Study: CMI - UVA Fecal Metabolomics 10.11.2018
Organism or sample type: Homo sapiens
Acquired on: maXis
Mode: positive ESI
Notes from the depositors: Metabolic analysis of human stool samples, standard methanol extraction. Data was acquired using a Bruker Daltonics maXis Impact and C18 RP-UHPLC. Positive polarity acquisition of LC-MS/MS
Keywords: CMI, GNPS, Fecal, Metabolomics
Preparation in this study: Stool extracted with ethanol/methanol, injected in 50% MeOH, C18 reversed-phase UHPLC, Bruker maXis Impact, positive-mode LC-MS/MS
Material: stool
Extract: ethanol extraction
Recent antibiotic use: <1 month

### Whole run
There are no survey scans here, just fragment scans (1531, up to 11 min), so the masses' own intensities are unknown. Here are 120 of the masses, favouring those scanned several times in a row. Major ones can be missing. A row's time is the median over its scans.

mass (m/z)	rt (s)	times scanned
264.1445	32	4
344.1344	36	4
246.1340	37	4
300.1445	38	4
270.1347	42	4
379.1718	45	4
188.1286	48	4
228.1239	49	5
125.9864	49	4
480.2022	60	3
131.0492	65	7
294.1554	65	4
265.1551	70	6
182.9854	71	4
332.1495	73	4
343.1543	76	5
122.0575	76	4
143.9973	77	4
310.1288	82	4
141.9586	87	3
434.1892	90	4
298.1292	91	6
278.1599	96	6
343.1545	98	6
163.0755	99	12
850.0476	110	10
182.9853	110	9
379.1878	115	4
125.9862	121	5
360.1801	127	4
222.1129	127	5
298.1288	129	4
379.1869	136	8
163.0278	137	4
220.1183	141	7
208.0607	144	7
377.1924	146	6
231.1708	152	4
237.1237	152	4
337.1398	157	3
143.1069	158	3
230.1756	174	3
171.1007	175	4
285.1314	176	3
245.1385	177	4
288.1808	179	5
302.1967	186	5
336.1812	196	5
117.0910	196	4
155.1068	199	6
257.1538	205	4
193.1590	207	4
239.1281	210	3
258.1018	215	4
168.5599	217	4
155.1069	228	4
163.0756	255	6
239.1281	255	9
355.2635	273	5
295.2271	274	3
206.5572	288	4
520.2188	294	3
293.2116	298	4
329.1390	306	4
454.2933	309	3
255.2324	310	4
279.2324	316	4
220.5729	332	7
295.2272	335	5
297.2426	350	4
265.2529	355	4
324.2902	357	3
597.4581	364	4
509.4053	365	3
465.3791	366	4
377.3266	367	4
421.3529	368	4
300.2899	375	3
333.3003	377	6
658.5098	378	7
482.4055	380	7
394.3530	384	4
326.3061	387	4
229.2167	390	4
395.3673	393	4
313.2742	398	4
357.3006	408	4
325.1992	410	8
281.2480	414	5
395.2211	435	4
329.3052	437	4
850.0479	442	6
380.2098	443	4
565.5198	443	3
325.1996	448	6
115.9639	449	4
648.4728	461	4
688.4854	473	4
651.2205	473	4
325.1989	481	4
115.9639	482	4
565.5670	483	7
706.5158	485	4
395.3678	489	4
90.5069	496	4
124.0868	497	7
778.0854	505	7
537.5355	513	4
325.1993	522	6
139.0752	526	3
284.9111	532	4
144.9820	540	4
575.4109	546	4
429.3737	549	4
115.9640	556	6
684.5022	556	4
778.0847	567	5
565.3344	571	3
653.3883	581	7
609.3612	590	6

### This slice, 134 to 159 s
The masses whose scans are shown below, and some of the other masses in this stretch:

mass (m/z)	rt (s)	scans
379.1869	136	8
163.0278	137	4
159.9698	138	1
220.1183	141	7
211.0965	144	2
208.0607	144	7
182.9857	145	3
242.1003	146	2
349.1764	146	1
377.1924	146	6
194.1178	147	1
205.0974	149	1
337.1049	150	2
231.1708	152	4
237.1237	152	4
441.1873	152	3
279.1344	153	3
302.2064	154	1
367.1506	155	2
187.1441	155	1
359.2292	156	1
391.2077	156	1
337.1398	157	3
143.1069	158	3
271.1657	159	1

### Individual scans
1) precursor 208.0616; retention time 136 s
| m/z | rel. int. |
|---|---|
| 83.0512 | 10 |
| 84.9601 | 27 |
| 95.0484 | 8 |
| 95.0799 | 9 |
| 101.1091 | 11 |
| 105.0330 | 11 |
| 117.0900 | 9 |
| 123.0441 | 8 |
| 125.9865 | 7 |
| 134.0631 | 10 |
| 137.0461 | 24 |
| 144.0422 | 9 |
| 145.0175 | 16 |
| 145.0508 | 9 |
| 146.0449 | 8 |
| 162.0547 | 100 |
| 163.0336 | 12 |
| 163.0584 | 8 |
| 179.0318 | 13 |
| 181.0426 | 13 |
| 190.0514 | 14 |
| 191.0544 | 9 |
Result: Precursor loses H2O to 190.0514, CH2O2 to 162.0547. Fragments with one fitting formula: 123.0441 C7H7O2+, 105.0330 C7H5O+.

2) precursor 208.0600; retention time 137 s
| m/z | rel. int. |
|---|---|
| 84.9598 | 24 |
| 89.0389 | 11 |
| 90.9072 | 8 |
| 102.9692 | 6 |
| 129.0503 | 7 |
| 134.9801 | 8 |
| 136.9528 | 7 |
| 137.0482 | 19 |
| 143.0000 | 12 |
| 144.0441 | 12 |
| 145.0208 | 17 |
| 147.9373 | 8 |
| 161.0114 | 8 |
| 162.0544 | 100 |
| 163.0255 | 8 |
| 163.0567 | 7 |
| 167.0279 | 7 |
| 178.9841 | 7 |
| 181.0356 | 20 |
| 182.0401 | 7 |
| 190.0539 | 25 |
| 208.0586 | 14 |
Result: Tentative composition C10H10NO4+. A better scan would help confirm this.
Peaks: 89.0389 C7H5+ (loss of C3H5NO4); 144.0441 C9H6NO+ (loss of CH2O2 + H2O); 162.0544 C9H8NO2+ (loss of CH2O2); 208.0586 C10H10NO4+ precursor

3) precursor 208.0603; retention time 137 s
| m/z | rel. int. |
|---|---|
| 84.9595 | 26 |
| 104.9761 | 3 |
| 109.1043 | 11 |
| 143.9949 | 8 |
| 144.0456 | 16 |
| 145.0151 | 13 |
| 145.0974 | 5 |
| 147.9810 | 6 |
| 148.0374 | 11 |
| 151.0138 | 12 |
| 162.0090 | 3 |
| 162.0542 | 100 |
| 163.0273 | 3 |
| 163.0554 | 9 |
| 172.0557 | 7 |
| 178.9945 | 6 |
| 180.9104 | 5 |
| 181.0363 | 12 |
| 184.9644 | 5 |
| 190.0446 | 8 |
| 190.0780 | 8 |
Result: Ion C10H10NO4+, likely [M+H]+ of C10H9NO4; structure open. A better scan would help confirm this.
Peaks: 162.0542 C9H8NO2+ (loss of CH2O2); 181.0363 C8H7NO4+•

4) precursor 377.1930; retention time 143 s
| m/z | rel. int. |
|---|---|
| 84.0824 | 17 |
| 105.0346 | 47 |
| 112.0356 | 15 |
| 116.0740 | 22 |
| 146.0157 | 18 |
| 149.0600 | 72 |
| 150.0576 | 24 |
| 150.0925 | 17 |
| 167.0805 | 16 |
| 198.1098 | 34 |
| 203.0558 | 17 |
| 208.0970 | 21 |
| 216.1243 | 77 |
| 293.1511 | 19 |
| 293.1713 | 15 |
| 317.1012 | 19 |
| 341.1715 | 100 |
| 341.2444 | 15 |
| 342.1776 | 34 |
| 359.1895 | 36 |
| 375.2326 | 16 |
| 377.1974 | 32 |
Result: Tentative composition C16H29N2O8+. A better scan would help confirm this.

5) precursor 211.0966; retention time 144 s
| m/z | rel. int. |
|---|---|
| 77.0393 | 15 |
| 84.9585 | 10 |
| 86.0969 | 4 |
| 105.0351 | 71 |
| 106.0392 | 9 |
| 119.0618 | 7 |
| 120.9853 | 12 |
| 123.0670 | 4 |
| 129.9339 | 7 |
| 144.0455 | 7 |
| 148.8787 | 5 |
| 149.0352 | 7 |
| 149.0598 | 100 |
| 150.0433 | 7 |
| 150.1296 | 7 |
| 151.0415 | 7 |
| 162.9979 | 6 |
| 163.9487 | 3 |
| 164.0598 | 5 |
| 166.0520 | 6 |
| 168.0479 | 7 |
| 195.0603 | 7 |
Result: Ion C11H15O4+, likely [M+H]+ of C11H14O4; structure open.
Candidates for C11H14O4 [M+H]+, with the chance of each: 2-(2-Hydroxyethoxy)ethyl benzoate, O=C(OCCOCCO)c1ccccc1 (39%); 2-(methoxymethoxy)ethyl benzoate, COCOCCOC(=O)c1ccccc1 (4%); not listed (57%)
Peaks: 77.0393 C6H5+ (loss of C5H10O4); 149.0598 C9H9O2+ (loss of C2H6O2)

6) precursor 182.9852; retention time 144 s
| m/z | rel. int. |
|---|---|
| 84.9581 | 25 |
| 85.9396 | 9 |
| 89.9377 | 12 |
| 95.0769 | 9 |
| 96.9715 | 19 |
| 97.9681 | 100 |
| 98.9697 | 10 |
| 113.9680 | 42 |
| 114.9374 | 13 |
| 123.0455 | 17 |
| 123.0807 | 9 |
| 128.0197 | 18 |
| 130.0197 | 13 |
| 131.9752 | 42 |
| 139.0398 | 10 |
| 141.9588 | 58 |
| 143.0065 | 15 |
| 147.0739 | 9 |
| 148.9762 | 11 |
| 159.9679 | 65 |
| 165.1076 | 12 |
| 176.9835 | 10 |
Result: Reads as inorganic or metal-containing ion.

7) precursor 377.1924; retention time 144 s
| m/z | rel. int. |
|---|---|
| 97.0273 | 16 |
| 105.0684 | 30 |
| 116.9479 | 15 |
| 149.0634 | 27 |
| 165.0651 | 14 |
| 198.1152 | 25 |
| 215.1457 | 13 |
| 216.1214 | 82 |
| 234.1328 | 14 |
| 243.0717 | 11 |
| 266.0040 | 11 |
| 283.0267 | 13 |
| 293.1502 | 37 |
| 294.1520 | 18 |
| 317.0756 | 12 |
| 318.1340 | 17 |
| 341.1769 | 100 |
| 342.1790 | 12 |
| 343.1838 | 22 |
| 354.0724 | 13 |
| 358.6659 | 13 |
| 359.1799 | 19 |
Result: Tentative composition C16H29N2O8+. A better scan would help confirm this.

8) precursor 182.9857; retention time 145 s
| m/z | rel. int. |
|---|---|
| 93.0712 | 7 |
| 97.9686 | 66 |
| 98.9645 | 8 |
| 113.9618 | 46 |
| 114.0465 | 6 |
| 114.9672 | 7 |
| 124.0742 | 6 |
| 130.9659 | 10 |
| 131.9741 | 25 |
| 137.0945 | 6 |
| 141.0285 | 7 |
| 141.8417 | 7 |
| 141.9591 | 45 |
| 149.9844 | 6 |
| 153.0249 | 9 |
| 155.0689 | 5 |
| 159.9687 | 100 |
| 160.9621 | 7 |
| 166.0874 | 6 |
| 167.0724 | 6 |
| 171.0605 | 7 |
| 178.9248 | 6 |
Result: Reads as inorganic or metal-containing ion.

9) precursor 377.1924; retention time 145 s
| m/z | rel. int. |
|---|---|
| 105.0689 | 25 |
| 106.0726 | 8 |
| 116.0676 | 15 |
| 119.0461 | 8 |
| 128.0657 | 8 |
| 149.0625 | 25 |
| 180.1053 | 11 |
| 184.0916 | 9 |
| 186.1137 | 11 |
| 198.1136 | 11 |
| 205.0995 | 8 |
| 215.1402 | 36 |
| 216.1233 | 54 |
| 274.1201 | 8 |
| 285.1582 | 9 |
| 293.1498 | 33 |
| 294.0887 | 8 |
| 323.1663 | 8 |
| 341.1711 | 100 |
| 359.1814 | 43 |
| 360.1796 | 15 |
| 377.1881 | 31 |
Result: Ion C16H29N2O8+, likely [M+H]+ of C16H28N2O8; structure open. A better scan would help confirm this.
Peaks: 105.0689 C8H9+; 216.1233 C10H18NO4+ (loss of C6H11NO4); 293.1498 C15H21N2O4+; 341.1711 C16H25N2O6+ (loss of 2 H2O); 359.1814 C16H27N2O7+ (loss of H2O); 377.1881 C16H29N2O8+ precursor

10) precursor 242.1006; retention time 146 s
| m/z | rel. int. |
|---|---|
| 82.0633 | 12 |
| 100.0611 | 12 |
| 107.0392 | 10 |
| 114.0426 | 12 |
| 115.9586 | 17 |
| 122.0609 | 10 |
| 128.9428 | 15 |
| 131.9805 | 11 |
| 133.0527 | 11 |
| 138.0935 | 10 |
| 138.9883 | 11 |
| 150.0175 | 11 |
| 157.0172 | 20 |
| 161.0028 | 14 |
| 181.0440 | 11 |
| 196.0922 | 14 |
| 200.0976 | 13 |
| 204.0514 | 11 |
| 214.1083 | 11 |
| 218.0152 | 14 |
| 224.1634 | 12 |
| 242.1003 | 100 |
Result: Tentative composition C9H17NNaO5+. Another ion of the same compound would help confirm this.

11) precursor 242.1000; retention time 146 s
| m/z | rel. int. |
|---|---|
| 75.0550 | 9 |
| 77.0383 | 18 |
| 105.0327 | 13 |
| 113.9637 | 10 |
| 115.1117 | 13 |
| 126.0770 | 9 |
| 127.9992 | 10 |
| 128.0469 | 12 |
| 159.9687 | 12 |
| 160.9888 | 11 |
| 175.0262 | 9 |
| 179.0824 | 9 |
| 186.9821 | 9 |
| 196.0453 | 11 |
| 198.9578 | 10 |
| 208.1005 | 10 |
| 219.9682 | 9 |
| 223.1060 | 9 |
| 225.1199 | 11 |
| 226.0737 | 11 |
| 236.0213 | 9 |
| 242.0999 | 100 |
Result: The ion is C9H17NNaO5+. Another ion of the same compound would help confirm this.

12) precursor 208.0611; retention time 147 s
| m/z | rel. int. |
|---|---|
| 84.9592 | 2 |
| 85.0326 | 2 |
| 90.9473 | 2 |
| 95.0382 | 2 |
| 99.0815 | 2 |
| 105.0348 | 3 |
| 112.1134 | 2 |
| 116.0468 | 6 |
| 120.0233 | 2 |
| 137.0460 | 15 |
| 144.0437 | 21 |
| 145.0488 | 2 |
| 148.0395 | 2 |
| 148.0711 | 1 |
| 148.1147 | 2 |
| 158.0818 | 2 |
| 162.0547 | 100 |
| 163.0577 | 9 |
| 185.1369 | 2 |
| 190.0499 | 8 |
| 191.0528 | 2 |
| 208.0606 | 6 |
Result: Ion C10H10NO4+, likely [M+H]+ of C10H9NO4; structure open. A better scan would help confirm this.
Candidates for C10H9NO4 [M+H]+, with the chance of each: 2-(6-hydroxy-2-oxo-1,3-dihydroindol-3-yl)acetic acid, O=C(O)CC1C(=O)Nc2cc(O)ccc21 (7%); 2-(7-hydroxy-2-oxo-1,3-dihydroindol-3-yl)acetic acid, O=C(O)CC1C(=O)Nc2c(O)cccc21 (6%); 2-(5-hydroxy-2-oxo-1,3-dihydroindol-3-yl)acetic acid, O=C(O)CC1C(=O)Nc2ccc(O)cc21 (in silico) (4%); not listed (83%)
Peaks: 144.0437 C9H6NO+ (loss of CH2O2 + H2O); 162.0547 C9H8NO2+ (loss of CH2O2); 190.0499 C10H8NO3+ (loss of H2O); 208.0606 C10H10NO4+ precursor

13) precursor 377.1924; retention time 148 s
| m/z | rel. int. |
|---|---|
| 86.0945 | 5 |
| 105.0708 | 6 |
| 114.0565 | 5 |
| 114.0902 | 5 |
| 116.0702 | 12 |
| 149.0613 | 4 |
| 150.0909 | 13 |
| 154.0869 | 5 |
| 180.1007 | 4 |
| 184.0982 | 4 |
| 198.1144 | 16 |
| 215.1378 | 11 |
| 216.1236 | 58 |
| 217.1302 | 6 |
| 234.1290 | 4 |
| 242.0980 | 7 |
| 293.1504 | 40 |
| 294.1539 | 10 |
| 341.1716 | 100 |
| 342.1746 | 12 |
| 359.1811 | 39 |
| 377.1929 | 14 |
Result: Ion C16H29N2O8+, likely [M+H]+ of C16H28N2O8; structure open.

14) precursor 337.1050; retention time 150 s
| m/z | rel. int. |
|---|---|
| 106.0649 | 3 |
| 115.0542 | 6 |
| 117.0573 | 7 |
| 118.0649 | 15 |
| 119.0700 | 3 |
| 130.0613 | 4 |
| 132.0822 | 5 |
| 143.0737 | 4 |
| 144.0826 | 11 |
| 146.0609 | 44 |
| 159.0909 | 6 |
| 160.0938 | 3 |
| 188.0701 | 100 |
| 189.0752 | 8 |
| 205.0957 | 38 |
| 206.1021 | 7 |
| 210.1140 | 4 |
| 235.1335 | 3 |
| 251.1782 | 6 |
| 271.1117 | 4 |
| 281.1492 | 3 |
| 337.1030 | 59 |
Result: Tentative composition C18H18NaO5+. Another ion of the same compound would help confirm this. Much of the strong signal is not assigned to this ion.

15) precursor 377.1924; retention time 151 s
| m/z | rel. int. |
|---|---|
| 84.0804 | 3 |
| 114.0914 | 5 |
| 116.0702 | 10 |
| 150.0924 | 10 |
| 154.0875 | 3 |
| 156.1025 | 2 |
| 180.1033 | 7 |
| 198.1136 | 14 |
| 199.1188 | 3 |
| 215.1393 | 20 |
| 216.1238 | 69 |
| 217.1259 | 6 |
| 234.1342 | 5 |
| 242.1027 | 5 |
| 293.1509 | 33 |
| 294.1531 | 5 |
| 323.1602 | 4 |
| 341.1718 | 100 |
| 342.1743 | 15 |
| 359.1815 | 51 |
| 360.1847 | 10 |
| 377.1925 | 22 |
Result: Ion C16H29N2O8+, likely [M+H]+ of C16H28N2O8; structure open.

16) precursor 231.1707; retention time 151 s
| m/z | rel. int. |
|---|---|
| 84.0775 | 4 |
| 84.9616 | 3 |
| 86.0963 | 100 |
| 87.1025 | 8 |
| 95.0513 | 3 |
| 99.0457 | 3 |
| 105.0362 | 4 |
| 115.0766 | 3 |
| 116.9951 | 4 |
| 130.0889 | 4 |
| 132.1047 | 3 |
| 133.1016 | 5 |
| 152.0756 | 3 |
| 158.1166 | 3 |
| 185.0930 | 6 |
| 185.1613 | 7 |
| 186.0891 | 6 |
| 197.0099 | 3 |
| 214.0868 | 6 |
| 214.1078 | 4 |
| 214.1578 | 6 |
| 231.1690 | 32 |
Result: Ion C11H23N2O3+, likely [M+H]+ of C11H22N2O3; structure open.
Peaks: 86.0963 C5H12N+ (loss of C6H11NO3); 133.1016 C10H13+; 231.1690 C11H23N2O3+ precursor

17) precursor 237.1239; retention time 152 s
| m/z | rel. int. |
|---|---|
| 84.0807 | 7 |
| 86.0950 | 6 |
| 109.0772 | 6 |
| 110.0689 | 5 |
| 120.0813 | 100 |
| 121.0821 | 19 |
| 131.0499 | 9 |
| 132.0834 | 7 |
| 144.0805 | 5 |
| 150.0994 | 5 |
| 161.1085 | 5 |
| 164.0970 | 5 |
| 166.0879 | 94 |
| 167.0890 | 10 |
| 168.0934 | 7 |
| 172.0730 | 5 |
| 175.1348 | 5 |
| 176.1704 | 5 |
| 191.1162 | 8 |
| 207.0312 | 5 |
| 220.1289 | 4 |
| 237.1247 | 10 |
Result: The ion is C12H17N2O3+. A better scan would help confirm this.

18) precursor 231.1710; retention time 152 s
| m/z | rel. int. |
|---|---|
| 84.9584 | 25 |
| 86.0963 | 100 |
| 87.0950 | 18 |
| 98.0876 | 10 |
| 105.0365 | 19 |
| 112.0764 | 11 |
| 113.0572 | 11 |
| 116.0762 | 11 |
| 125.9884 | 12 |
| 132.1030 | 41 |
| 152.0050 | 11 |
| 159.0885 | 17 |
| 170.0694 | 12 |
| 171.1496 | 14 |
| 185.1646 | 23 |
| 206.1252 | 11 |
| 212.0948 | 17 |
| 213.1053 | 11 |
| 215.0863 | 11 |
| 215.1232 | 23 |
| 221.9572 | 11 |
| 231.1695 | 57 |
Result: Tentative composition C11H23N2O3+.

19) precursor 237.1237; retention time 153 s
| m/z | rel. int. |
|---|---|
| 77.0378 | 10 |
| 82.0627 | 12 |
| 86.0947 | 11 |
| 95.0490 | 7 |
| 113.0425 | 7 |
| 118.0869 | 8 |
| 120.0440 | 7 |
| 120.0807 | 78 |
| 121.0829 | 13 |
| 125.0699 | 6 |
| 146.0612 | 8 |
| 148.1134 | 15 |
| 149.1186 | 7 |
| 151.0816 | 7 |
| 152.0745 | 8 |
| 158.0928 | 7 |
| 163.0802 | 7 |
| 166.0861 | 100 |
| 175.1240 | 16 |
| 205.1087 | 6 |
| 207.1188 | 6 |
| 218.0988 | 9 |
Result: Ion C12H17N2O3+, likely [M+H]+ of C12H16N2O3; structure open.
Candidates for C12H16N2O3 [M+H]+, with the chance of each: Ala-phe, CC(N)C(=O)NC(Cc1ccccc1)C(=O)O (19%); beta-Ala-Phe, NCCC(=O)NC(Cc1ccccc1)C(=O)O (4%); not listed (77%)
Peaks: 77.0378 C6H5+ (loss of C6H12N2O3); 95.0490 C6H7O+ (loss of C6H10N2O2); 118.0869 C5H12NO2+ (loss of C7H5NO); 120.0440 C7H6NO+ (loss of C5H11NO2); 120.0807 C8H10N+ (loss of C4H7NO3); 125.0699 C6H9N2O+ (loss of C6H8O2); 166.0861 C9H12NO2+ (loss of C3H5NO)

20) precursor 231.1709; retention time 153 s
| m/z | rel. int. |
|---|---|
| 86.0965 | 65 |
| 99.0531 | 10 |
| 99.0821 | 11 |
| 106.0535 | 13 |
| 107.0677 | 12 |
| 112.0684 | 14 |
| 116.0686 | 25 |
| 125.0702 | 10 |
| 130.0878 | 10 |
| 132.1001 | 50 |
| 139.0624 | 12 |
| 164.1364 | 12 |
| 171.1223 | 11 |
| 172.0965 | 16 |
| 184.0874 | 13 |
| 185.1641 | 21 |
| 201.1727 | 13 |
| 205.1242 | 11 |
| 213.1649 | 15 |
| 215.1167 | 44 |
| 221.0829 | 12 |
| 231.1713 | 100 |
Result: Tentative composition C11H23N2O3+.

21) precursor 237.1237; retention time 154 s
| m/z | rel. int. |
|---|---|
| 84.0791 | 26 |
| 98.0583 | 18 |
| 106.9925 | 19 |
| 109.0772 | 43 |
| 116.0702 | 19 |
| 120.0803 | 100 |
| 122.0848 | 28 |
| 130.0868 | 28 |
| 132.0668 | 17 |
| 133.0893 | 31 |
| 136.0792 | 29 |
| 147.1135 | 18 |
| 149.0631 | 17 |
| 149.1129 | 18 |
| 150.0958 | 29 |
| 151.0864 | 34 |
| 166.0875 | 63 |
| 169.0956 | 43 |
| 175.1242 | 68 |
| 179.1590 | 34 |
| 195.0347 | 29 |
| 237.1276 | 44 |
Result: The ion is C12H17N2O3+. A better scan would help confirm this.

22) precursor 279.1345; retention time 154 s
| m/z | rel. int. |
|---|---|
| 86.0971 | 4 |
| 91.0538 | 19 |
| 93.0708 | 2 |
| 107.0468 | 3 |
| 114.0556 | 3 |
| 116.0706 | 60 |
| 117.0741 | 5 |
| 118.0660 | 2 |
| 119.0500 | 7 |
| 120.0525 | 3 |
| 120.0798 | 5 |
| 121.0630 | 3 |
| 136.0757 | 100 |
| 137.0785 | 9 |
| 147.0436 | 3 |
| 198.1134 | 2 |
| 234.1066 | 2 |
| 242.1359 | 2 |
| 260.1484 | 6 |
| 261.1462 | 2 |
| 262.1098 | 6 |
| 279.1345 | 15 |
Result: [M+H]+ of C14H18N2O4; probably tyrosyl-proline, NC(Cc1ccc(O)cc1)C(=O)N1CCCC1C(=O)O or a near isomer. Class: Carboxylic acids and derivatives.
Peaks: 91.0538 C7H7+ (loss of C7H12N2O4); 116.0706 C5H10NO2+ (loss of C9H9NO2); 119.0500 C8H7O+ (loss of C6H12N2O3); 120.0798 C8H10N+ (loss of C6H9NO4); 136.0757 C8H10NO+ (loss of C6H9NO3); 279.1345 C14H19N2O4+ precursor

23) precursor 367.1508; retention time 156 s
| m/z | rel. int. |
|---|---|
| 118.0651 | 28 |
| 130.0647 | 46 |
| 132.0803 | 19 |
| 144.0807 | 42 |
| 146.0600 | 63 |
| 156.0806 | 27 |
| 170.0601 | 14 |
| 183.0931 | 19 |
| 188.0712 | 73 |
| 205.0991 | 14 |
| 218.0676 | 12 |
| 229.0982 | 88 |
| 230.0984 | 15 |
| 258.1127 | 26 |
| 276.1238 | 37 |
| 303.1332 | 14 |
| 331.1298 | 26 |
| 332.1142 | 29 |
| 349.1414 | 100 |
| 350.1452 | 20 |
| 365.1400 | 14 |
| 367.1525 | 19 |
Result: Tentatively 1-beta-D-Glucopyranosyl-L-tryptophan, NC(Cc1cn(C2OC(CO)C(O)C(O)C2O)c2ccccc12)C(=O)O (C17H22N2O7, [M+H]+).
Candidates for C17H22N2O7 [M+H]+, with the chance of each: 1-beta-D-Glucopyranosyl-L-tryptophan, NC(Cc1cn(C2OC(CO)C(O)C(O)C2O)c2ccccc12)C(=O)O (68%); Tryptophan 2-C-mannoside, NC(Cc1c(C2OC(CO)C(O)C(O)C2O)[nH]c2ccccc12)C(=O)O (9%); not listed (23%)
Peaks: 118.0651 C8H8N+; 130.0647 C9H8N+; 132.0803 C9H10N+; 144.0807 C10H10N+; 146.0600 C9H8NO+; 156.0806 C11H10N+; 170.0601 C11H8NO+ (loss of C6H15NO6); 188.0712 C11H10NO2+ (loss of C6H13NO5); 218.0676 C11H10N2O3+•; 258.1127 C15H16NO3+ (loss of C2H7NO4); 276.1238 C15H18NO4+ (loss of C2H5NO3); 303.1332 C16H19N2O4+ (loss of CH2O2 + H2O); 367.1525 C17H23N2O7+ precursor

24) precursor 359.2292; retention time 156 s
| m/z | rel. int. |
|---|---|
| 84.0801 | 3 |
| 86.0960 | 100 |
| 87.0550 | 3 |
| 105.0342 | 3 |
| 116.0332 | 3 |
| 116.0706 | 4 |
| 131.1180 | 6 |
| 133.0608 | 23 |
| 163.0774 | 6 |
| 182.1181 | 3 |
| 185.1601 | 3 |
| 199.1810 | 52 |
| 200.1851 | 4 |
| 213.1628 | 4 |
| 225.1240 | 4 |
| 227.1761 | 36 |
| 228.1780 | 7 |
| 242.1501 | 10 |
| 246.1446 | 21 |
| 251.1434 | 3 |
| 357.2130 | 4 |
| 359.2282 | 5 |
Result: Tentatively Ile-Leu-Asn, CCC(C)C(N)C(=O)NC(CC(C)C)C(=O)NC(CC(N)=O)C(=O)O or a related isomer (C16H30N4O5, [M+H]+).
Candidates for C16H30N4O5 [M+H]+, with the chance of each: Ile-Leu-Asn, CCC(C)C(N)C(=O)NC(CC(C)C)C(=O)NC(CC(N)=O)C(=O)O (11%); Leu-Leu-Asn, CC(C)CC(N)C(=O)NC(CC(C)C)C(=O)NC(CC(N)=O)C(=O)O (6%); Leu-Ile-Asn, CCC(C)C(NC(=O)C(N)CC(C)C)C(=O)NC(CC(N)=O)C(=O)O (5%); Ile-Ile-Asn, CCC(C)C(N)C(=O)NC(C(=O)NC(CC(N)=O)C(=O)O)C(C)CC (5%); not listed (73%)
Peaks: 86.0960 C5H12N+; 116.0706 C5H10NO2+; 131.1180 C6H15N2O+; 133.0608 C4H9N2O3+; 199.1810 C11H23N2O+ (loss of C5H8N2O4); 225.1240 C11H17N2O3+ (loss of C5H14N2O2); 227.1761 C12H23N2O2+ (loss of C4H8N2O3); 242.1501 C11H20N3O3+ (loss of C5H11NO2); 246.1446 C10H20N3O4+ (loss of C6H11NO); 359.2282 C16H31N4O5+ precursor

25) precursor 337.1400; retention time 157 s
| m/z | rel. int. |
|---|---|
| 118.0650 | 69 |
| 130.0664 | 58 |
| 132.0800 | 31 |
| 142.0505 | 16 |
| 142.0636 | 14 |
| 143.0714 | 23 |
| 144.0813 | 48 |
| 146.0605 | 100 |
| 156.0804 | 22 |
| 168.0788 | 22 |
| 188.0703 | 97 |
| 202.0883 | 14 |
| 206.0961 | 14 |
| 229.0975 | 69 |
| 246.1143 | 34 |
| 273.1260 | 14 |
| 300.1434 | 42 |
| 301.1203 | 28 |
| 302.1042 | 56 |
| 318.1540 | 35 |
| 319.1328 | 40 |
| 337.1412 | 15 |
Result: Ion C16H21N2O6+, likely [M+H]+ of C16H20N2O6; structure open. A better scan would help confirm this.
Candidates for C16H20N2O6 [M+H]+, with the chance of each: NC(Cc1cn(C2OCC(O)C(O)C2O)c2ccccc12)C(=O)O (11%); NC(Cc1cn(C2OC(CO)C(O)C2O)c2ccccc12)C(=O)O (in silico) (6%); O=C(O)C1Cc2c([nH]c3ccccc23)C(C(O)C(O)C(O)CO)N1 (3%); not listed (80%)
Peaks: 118.0650 C8H8N+; 132.0800 C9H10N+; 142.0505 C6H8NO3+ (loss of C10H13NO3); 144.0813 C10H10N+ (loss of C6H11NO6); 146.0605 C9H8NO+ (loss of C7H13NO5); 156.0804 C11H10N+ (loss of C5H11NO6); 168.0788 C9H12O3+•; 188.0703 C11H10NO2+ (loss of C5H11NO4); 206.0961 C15H12N+; 229.0975 C13H13N2O2+ (loss of C3H8O4); 337.1412 C16H21N2O6+ precursor

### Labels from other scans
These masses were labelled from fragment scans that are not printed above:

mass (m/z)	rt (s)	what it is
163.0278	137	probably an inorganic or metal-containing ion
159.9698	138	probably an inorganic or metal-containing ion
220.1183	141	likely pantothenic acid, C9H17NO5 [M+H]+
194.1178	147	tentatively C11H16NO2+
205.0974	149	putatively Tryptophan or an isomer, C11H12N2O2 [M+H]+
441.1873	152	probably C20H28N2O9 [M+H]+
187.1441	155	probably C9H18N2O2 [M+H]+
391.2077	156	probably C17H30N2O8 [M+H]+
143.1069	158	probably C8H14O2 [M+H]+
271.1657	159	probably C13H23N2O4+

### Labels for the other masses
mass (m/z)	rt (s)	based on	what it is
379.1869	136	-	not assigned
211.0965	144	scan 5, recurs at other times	probably C11H14O4 [M+H]+ (perhaps background, or a peak's tail)
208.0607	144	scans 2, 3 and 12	probably C10H9NO4 [M+H]+
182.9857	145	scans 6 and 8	probably an inorganic or metal-containing ion
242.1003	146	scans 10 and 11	tentatively C9H17NNaO5+
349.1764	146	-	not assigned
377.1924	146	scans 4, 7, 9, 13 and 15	probably C16H28N2O8 [M+H]+
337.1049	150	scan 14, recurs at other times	tentatively C18H18NaO5+ (the spectrum may be mixed) (perhaps background, or a peak's tail)
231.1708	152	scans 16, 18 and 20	probably C11H22N2O3 [M+H]+
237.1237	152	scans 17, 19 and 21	probably C12H16N2O3 [M+H]+
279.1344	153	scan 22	likely tyrosyl-proline or an isomer, C14H18N2O4 [M+H]+
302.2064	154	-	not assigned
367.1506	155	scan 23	tentatively 1-beta-D-Glucopyranosyl-L-tryptophan, C17H22N2O7 [M+H]+
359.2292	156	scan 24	tentatively Ile-Leu-Asn or an isomer, C16H30N4O5 [M+H]+
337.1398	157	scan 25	probably C16H20N2O6 [M+H]+